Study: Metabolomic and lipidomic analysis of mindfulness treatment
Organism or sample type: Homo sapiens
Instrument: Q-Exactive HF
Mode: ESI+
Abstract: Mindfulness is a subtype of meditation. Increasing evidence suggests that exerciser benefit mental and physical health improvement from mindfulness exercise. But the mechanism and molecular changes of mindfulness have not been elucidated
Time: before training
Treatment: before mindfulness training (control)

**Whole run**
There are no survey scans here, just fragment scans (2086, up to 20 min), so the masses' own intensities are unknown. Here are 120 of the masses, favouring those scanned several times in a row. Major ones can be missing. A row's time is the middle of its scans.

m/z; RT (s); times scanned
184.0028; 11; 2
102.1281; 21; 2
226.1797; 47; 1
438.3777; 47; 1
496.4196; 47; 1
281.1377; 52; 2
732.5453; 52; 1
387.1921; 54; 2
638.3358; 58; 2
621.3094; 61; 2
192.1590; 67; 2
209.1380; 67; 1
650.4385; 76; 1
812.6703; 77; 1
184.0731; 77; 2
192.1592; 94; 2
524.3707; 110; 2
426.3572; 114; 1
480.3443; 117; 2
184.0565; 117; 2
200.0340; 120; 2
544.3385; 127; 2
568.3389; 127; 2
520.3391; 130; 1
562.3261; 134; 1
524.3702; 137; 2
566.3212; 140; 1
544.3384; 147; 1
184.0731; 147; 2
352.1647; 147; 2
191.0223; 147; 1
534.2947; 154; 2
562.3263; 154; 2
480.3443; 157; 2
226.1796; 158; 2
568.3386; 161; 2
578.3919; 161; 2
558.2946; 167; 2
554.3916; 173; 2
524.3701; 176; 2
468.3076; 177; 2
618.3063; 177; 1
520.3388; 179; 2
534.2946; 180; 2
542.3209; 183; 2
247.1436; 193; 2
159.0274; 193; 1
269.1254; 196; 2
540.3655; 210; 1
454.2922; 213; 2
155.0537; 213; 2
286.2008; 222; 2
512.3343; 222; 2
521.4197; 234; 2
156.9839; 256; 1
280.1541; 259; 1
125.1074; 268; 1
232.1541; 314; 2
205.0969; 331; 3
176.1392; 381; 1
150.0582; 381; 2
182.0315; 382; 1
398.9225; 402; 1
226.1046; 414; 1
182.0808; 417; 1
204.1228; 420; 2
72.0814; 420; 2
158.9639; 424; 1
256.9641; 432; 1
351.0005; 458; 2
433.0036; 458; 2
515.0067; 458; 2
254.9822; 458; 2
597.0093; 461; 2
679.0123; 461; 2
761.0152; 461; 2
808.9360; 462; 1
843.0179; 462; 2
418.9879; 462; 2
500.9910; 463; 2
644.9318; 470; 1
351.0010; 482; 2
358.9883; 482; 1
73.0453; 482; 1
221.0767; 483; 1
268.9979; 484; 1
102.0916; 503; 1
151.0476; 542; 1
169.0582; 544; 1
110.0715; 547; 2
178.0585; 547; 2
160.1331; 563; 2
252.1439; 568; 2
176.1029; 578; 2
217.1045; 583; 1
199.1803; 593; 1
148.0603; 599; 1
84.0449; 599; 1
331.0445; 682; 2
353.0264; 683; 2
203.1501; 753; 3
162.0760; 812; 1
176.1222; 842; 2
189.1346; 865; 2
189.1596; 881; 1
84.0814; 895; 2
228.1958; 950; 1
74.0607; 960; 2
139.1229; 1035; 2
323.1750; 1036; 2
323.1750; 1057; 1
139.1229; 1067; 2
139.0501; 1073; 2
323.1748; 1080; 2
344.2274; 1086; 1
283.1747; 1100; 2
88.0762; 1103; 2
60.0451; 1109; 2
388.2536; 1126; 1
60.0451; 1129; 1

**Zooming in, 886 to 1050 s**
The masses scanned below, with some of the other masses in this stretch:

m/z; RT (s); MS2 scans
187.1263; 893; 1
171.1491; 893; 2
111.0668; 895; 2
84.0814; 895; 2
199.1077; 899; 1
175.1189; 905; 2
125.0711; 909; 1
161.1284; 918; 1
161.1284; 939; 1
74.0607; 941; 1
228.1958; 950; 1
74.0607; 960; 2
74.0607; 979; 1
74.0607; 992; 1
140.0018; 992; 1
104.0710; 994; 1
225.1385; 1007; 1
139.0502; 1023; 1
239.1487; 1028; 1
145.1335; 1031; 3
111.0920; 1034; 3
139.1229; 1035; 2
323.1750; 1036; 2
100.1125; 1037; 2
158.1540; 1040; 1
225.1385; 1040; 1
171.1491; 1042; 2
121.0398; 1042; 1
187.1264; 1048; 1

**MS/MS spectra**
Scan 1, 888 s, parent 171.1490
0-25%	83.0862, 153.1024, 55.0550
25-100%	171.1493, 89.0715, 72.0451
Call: C9H19N2O+; most likely C9H18N2O as [M+H]+. No structure assigned.
Possible structures for C9H18N2O [M+H]+ (probability):
3-Cyclohexyl-1,1-dimethylurea, CN(C)C(=O)NC1CCCCC1, p=0.28
other, p=0.72
Peaks:
171.1493: C9H19N2O+ (precursor)
89.0715: C3H9N2O+ loss of C6H10
83.0862: C6H11+ loss of C3H8N2O
72.0451: C3H6NO+ loss of C6H13N
55.0550: C4H7+ loss of C5H12N2O

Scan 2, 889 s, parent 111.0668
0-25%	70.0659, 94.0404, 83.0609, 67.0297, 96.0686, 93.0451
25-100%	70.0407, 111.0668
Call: Composition C4H7N4+; not identified further.
Peaks:
111.0668: C4H7N4+ (precursor)
94.0404: C4H4N3+ loss of NH3
67.0297: C3H3N2+ loss of CH4N2

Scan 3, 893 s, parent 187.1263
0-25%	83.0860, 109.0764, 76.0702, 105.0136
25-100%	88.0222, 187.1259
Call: C9H19N2S+; most likely C9H18N2S as [M+H]+. No structure assigned.
Possible structures for C9H18N2S [M+H]+ (probability):
3-cyclohexyl-1,1-dimethylthiourea, CN(C)C(=S)NC1CCCCC1, p=0.08
N,4-diethyl-4-methyl-1,3-thiazinan-2-imine, CCN=C1NC(C)(CC)CCS1, p=0.04
CSCC(N)=NC1CCCCC1 (in silico), p=0.03
other, p=0.85
Peaks:
187.1259: C9H19N2S+ (precursor)
109.0764: C6H9N2+
88.0222: C3H6NS+ loss of C6H13N
83.0860: C6H11+ loss of C3H8N2S

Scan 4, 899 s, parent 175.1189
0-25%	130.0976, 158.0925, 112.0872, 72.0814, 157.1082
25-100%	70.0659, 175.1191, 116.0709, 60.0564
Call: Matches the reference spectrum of Arginine. Formula C6H14N4O2, ion [M+H]+, structure N=C(N)NCCCC(N)C(=O)O. (Carboxylic acids and derivatives).
Peaks:
175.1191: C6H15N4O2+ (precursor)
158.0925: C6H12N3O2+ loss of NH3
157.1082: C6H13N4O+ loss of H2O
130.0976: C5H12N3O+ loss of CH3NO
116.0709: C5H10NO2+ (piece *CCCC(N)C(=O)O)
112.0872: C5H10N3+ loss of CH5NO2
72.0814: C4H10N+ loss of C2H5N3O2
70.0659: C4H8N+ loss of C2H7N3O2

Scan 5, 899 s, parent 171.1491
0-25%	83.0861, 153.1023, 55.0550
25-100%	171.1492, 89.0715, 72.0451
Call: C9H19N2O+; most likely C9H18N2O as [M+H]+. No structure assigned.
Possible structures for C9H18N2O [M+H]+ (probability):
3-Cyclohexyl-1,1-dimethylurea, CN(C)C(=O)NC1CCCCC1, p=0.28
other, p=0.72
Peaks:
171.1492: C9H19N2O+ (precursor)
89.0715: C3H9N2O+ loss of C6H10
83.0861: C6H11+ loss of C3H8N2O
72.0451: C3H6NO+ loss of C6H13N
55.0550: C4H7+ loss of C5H12N2O

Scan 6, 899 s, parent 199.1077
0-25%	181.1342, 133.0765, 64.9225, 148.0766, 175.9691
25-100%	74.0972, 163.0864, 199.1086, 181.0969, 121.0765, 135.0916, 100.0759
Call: C9H15N2O3+; most likely C9H14N2O3 as [M+H]+. No structure assigned.
Possible structures for C9H14N2O3 [M+H]+ (probability):
2-Methyl-3-(2',3',4'-trihydroxybutyl)pyrazine, Cc1nccnc1CC(O)C(O)CO, p=0.34
4-(6-methylpyrazin-2-yl)butane-1,2,3-triol, Cc1cncc(CC(O)C(O)CO)n1, p=0.09
other, p=0.57
Peaks:
199.1086: C9H15N2O3+ (precursor)
181.0969: C9H13N2O2+ loss of H2O
163.0864: C9H11N2O+ loss of 2 H2O
135.0916: C8H11N2+ loss of CH2O2 + H2O
133.0765: C8H9N2+
121.0765: C7H9N2+ loss of C2H6O3
100.0759: C5H10NO+ loss of C4H5NO2
74.0972: C4H12N+ loss of C5H3NO3

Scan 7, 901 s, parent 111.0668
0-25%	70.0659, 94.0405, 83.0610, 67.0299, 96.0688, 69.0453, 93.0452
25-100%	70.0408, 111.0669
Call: Composition C4H7N4+; not identified further.
Peaks:
111.0669: C4H7N4+ (precursor)
94.0405: C4H4N3+ loss of NH3
67.0299: C3H3N2+ loss of CH4N2

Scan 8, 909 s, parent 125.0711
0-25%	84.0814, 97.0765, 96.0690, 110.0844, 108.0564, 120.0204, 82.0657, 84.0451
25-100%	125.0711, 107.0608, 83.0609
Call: C6H9N2O+; most likely C6H8N2O as [M+H]+. No structure assigned.
Peaks:
125.0711: C6H9N2O+ (precursor)
107.0608: C6H7N2+ loss of H2O
97.0765: C5H9N2+ loss of CO
84.0451: C4H6NO+ loss of C2H3N
83.0609: C4H7N2+ loss of C2H2O
82.0657: C5H8N+ loss of HNCO

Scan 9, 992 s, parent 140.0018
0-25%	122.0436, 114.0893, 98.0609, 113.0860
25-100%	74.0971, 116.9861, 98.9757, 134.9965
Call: Reads as inorganic or metal-containing ion. A better scan would help confirm this.

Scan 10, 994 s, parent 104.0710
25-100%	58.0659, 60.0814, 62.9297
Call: C4H10NO2+; most likely C4H9NO2 as [M+H]+. No structure assigned.
Possible structures for C4H9NO2 [M+H]+ (probability):
N-Ethylglycine, CCNCC(=O)O, p=0.12
2-aminobutyric acid, CCC(N)C(=O)O, p=0.11
Dimethylglycine, CN(C)CC(=O)O, p=0.06
Methyl L-alaninate, COC(=O)C(C)N, p=0.04
other, p=0.67
Peaks:
60.0814: C3H10N+ loss of CO2
58.0659: C3H8N+ loss of CH2O2

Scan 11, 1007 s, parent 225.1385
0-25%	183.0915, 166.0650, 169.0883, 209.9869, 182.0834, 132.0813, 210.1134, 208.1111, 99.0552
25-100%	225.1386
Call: C15H17N2+; most likely C15H16N2 as [M+H]+. No structure assigned.
Peaks:
225.1386: C15H17N2+ (precursor)
183.0915: C12H11N2+ loss of C3H6
169.0883: C12H11N+•
166.0650: C12H8N+ loss of C3H9N
132.0813: C9H10N+ loss of C6H7N

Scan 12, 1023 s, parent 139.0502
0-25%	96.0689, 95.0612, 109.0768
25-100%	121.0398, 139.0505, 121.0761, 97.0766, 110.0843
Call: C6H7N2O2+; most likely C6H6N2O2 as [M+H]+. No structure assigned.

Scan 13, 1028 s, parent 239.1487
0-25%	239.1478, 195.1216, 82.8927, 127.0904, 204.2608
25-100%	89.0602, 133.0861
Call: Likely pentaethylene glycol, OCCOCCOCCOCCOCCO or a close isomer (C10H22O6, [M+H]+). Likely class: Organooxygen compounds.
Possible structures for C10H22O6 [M+H]+ (probability):
pentaethylene glycol, OCCOCCOCCOCCOCCO, p=0.44
other, p=0.56
Peaks:
239.1478: C10H23O6+ (precursor)
133.0861: C6H13O3+ loss of C4H10O3
89.0602: C4H9O2+ loss of C6H14O4

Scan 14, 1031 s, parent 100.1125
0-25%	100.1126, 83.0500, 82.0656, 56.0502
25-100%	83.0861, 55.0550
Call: Composition C6H14N+; not identified further. Likely class: Organonitrogen compounds. A better scan would help confirm this.
Peaks:
100.1126: C6H14N+ (precursor)
83.0861: C6H11+ loss of NH3
55.0550: C4H7+ loss of C2H7N

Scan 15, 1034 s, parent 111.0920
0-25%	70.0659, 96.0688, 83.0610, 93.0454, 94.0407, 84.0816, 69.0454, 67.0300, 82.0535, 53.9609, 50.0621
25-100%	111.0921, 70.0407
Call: Best ion formula, uncertain: C6H11N2+.

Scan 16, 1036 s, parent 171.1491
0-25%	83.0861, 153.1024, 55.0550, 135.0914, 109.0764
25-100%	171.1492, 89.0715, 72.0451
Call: C9H19N2O+; most likely C9H18N2O as [M+H]+. No structure assigned.
Possible structures for C9H18N2O [M+H]+ (probability):
3-Cyclohexyl-1,1-dimethylurea, CN(C)C(=O)NC1CCCCC1, p=0.28
other, p=0.72
Peaks:
171.1492: C9H19N2O+ (precursor)
89.0715: C3H9N2O+ loss of C6H10
83.0861: C6H11+ loss of C3H8N2O
72.0451: C3H6NO+ loss of C6H13N
55.0550: C4H7+ loss of C5H12N2O

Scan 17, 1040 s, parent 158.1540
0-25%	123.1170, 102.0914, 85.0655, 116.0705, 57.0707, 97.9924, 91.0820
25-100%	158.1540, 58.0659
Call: Likely 2,2,6,6-Tetramethyl-4-piperidinol, CC1(C)CC(O)CC(C)(C)N1 (C9H19NO, [M+H]+).
Possible structures for C9H19NO [M+H]+ (probability):
2,2,6,6-Tetramethyl-4-piperidinol, CC1(C)CC(O)CC(C)(C)N1, p=0.77
other, p=0.23
Peaks:
158.1540: C9H20NO+ (precursor)
123.1170: C9H15+ loss of H2O + NH3
102.0914: C5H12NO+ loss of C4H8
85.0655: C5H9O+ loss of C4H11N
58.0659: C3H8N+ loss of C6H12O
57.0707: C4H9+ loss of C5H11NO

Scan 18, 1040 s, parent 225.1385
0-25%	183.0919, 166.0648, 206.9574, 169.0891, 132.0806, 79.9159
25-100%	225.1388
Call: C15H17N2+; most likely C15H16N2 as [M+H]+. No structure assigned.
Peaks:
225.1388: C15H17N2+ (precursor)
183.0919: C12H11N2+ loss of C3H6
169.0891: C12H11N+•
166.0648: C12H8N+ loss of C3H9N
132.0806: C9H10N+ loss of C6H7N

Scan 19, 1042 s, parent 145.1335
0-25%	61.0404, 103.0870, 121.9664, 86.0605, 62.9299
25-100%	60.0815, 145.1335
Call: [M+H]+ of C7H16N2O; a weak lead is 1,3-Dipropan-2-ylurea, CC(C)NC(=O)NC(C)C or something close to it. Likely class: Organic carbonic acids and derivatives.
Possible structures for C7H16N2O [M+H]+ (probability):
1,3-Dipropan-2-ylurea, CC(C)NC(=O)NC(C)C, p=0.50
other, p=0.50
Peaks:
145.1335: C7H17N2O+ (precursor)
103.0870: C4H11N2O+ loss of C3H6
60.0815: C3H10N+ loss of C4H7NO

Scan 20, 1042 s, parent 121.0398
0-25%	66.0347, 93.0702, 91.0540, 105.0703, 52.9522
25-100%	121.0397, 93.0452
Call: C6H5N2O+; most likely C6H4N2O as [M+H]+. No structure assigned.
Peaks:
121.0397: C6H5N2O+ (precursor)
93.0452: C5H5N2+ loss of CO
66.0347: C4H4N+ loss of C2HNO

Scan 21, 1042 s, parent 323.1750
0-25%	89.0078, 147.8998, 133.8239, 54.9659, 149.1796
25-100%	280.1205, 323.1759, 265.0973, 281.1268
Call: Likely 1,4-Bis(N-isopropylamino)anthraquinone, CC(C)Nc1ccc(NC(C)C)c2c1C(=O)c1ccccc1C2=O (C20H22N2O2, [M+H]+). Likely class: Anthracenes.
Possible structures for C20H22N2O2 [M+H]+ (probability):
1,4-Bis(N-isopropylamino)anthraquinone, CC(C)Nc1ccc(NC(C)C)c2c1C(=O)c1ccccc1C2=O, p=0.82
other, p=0.18
Peaks:
323.1759: C20H23N2O2+ (precursor)
280.1205: C17H16N2O2+•
265.0973: C16H13N2O2+ loss of C4H10

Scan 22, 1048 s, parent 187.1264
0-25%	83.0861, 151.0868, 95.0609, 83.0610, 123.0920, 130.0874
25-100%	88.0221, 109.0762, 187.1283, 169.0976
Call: C9H19N2S+; most likely C9H18N2S as [M+H]+. No structure assigned. A better scan would help confirm this.
Possible structures for C9H18N2S [M+H]+ (probability):
3-cyclohexyl-1,1-dimethylthiourea, CN(C)C(=S)NC1CCCCC1, p=0.17
3-butyl-2,3,6,7-tetrahydro-1,4-thiazepin-5-amine, CCCCC1CSCCC(N)=N1, p=0.04
1-cyclohexyl-3-ethylthiourea, CCNC(=S)NC1CCCCC1, p=0.03
other, p=0.76
Peaks:
187.1283: C9H19N2S+ (precursor)
123.0920: C7H11N2+
109.0762: C6H9N2+
95.0609: C5H7N2+
88.0221: C3H6NS+ loss of C6H13N
83.0861: C6H11+ loss of C3H8N2S
83.0610: C4H7N2+ loss of C5H12S

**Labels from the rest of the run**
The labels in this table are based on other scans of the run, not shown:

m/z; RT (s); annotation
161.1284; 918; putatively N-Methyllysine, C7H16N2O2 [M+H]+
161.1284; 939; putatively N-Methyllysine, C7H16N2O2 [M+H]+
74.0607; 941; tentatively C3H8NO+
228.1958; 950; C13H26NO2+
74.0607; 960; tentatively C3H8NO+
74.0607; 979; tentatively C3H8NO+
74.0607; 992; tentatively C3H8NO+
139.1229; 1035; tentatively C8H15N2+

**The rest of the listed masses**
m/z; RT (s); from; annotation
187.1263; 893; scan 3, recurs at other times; probably C9H18N2S [M+H]+ (perhaps background, or a peak's tail)
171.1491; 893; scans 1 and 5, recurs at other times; probably C9H18N2O [M+H]+ (perhaps background, or a peak's tail)
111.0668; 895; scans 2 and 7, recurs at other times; C4H7N4+ (perhaps background, or a peak's tail)
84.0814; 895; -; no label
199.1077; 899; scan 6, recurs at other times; probably C9H14N2O3 [M+H]+ (perhaps background, or a peak's tail)
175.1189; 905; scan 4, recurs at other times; putatively Arginine, C6H14N4O2 [M+H]+ (perhaps background, or a peak's tail)
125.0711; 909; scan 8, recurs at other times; probably C6H8N2O [M+H]+ (perhaps background, or a peak's tail)
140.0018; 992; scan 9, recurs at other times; probably an inorganic or metal-containing ion (perhaps background, or a peak's tail)
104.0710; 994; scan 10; probably C4H9NO2 [M+H]+
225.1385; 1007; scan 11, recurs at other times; probably C15H16N2 [M+H]+ (perhaps background, or a peak's tail)
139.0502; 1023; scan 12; probably C6H6N2O2 [M+H]+
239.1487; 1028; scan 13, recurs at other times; likely pentaethylene glycol or an isomer, C10H22O6 [M+H]+, usually a lab contaminant (perhaps background, or a peak's tail)
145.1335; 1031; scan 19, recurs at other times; tentatively 1,3-Dipropan-2-ylurea or an isomer, C7H16N2O [M+H]+, usually a lab contaminant (perhaps background, or a peak's tail)
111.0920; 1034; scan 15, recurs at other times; tentatively C6H11N2+ (perhaps background, or a peak's tail)
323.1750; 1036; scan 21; likely 1,4-Bis(N-isopropylamino)anthraquinone, C20H22N2O2 [M+H]+, usually a lab contaminant
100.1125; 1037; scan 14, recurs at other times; probably C6H14N+ (perhaps background, or a peak's tail)
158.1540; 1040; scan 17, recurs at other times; likely 2,2,6,6-Tetramethyl-4-piperidinol, C9H19NO [M+H]+, usually a lab contaminant (perhaps background, or a peak's tail)
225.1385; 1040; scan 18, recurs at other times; probably C15H16N2 [M+H]+ (perhaps background, or a peak's tail)
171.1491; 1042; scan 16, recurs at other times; probably C9H18N2O [M+H]+ (perhaps background, or a peak's tail)
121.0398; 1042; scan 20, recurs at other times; probably C6H4N2O [M+H]+ (perhaps background, or a peak's tail)
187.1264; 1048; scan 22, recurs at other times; probably C9H18N2S [M+H]+ (perhaps background, or a peak's tail)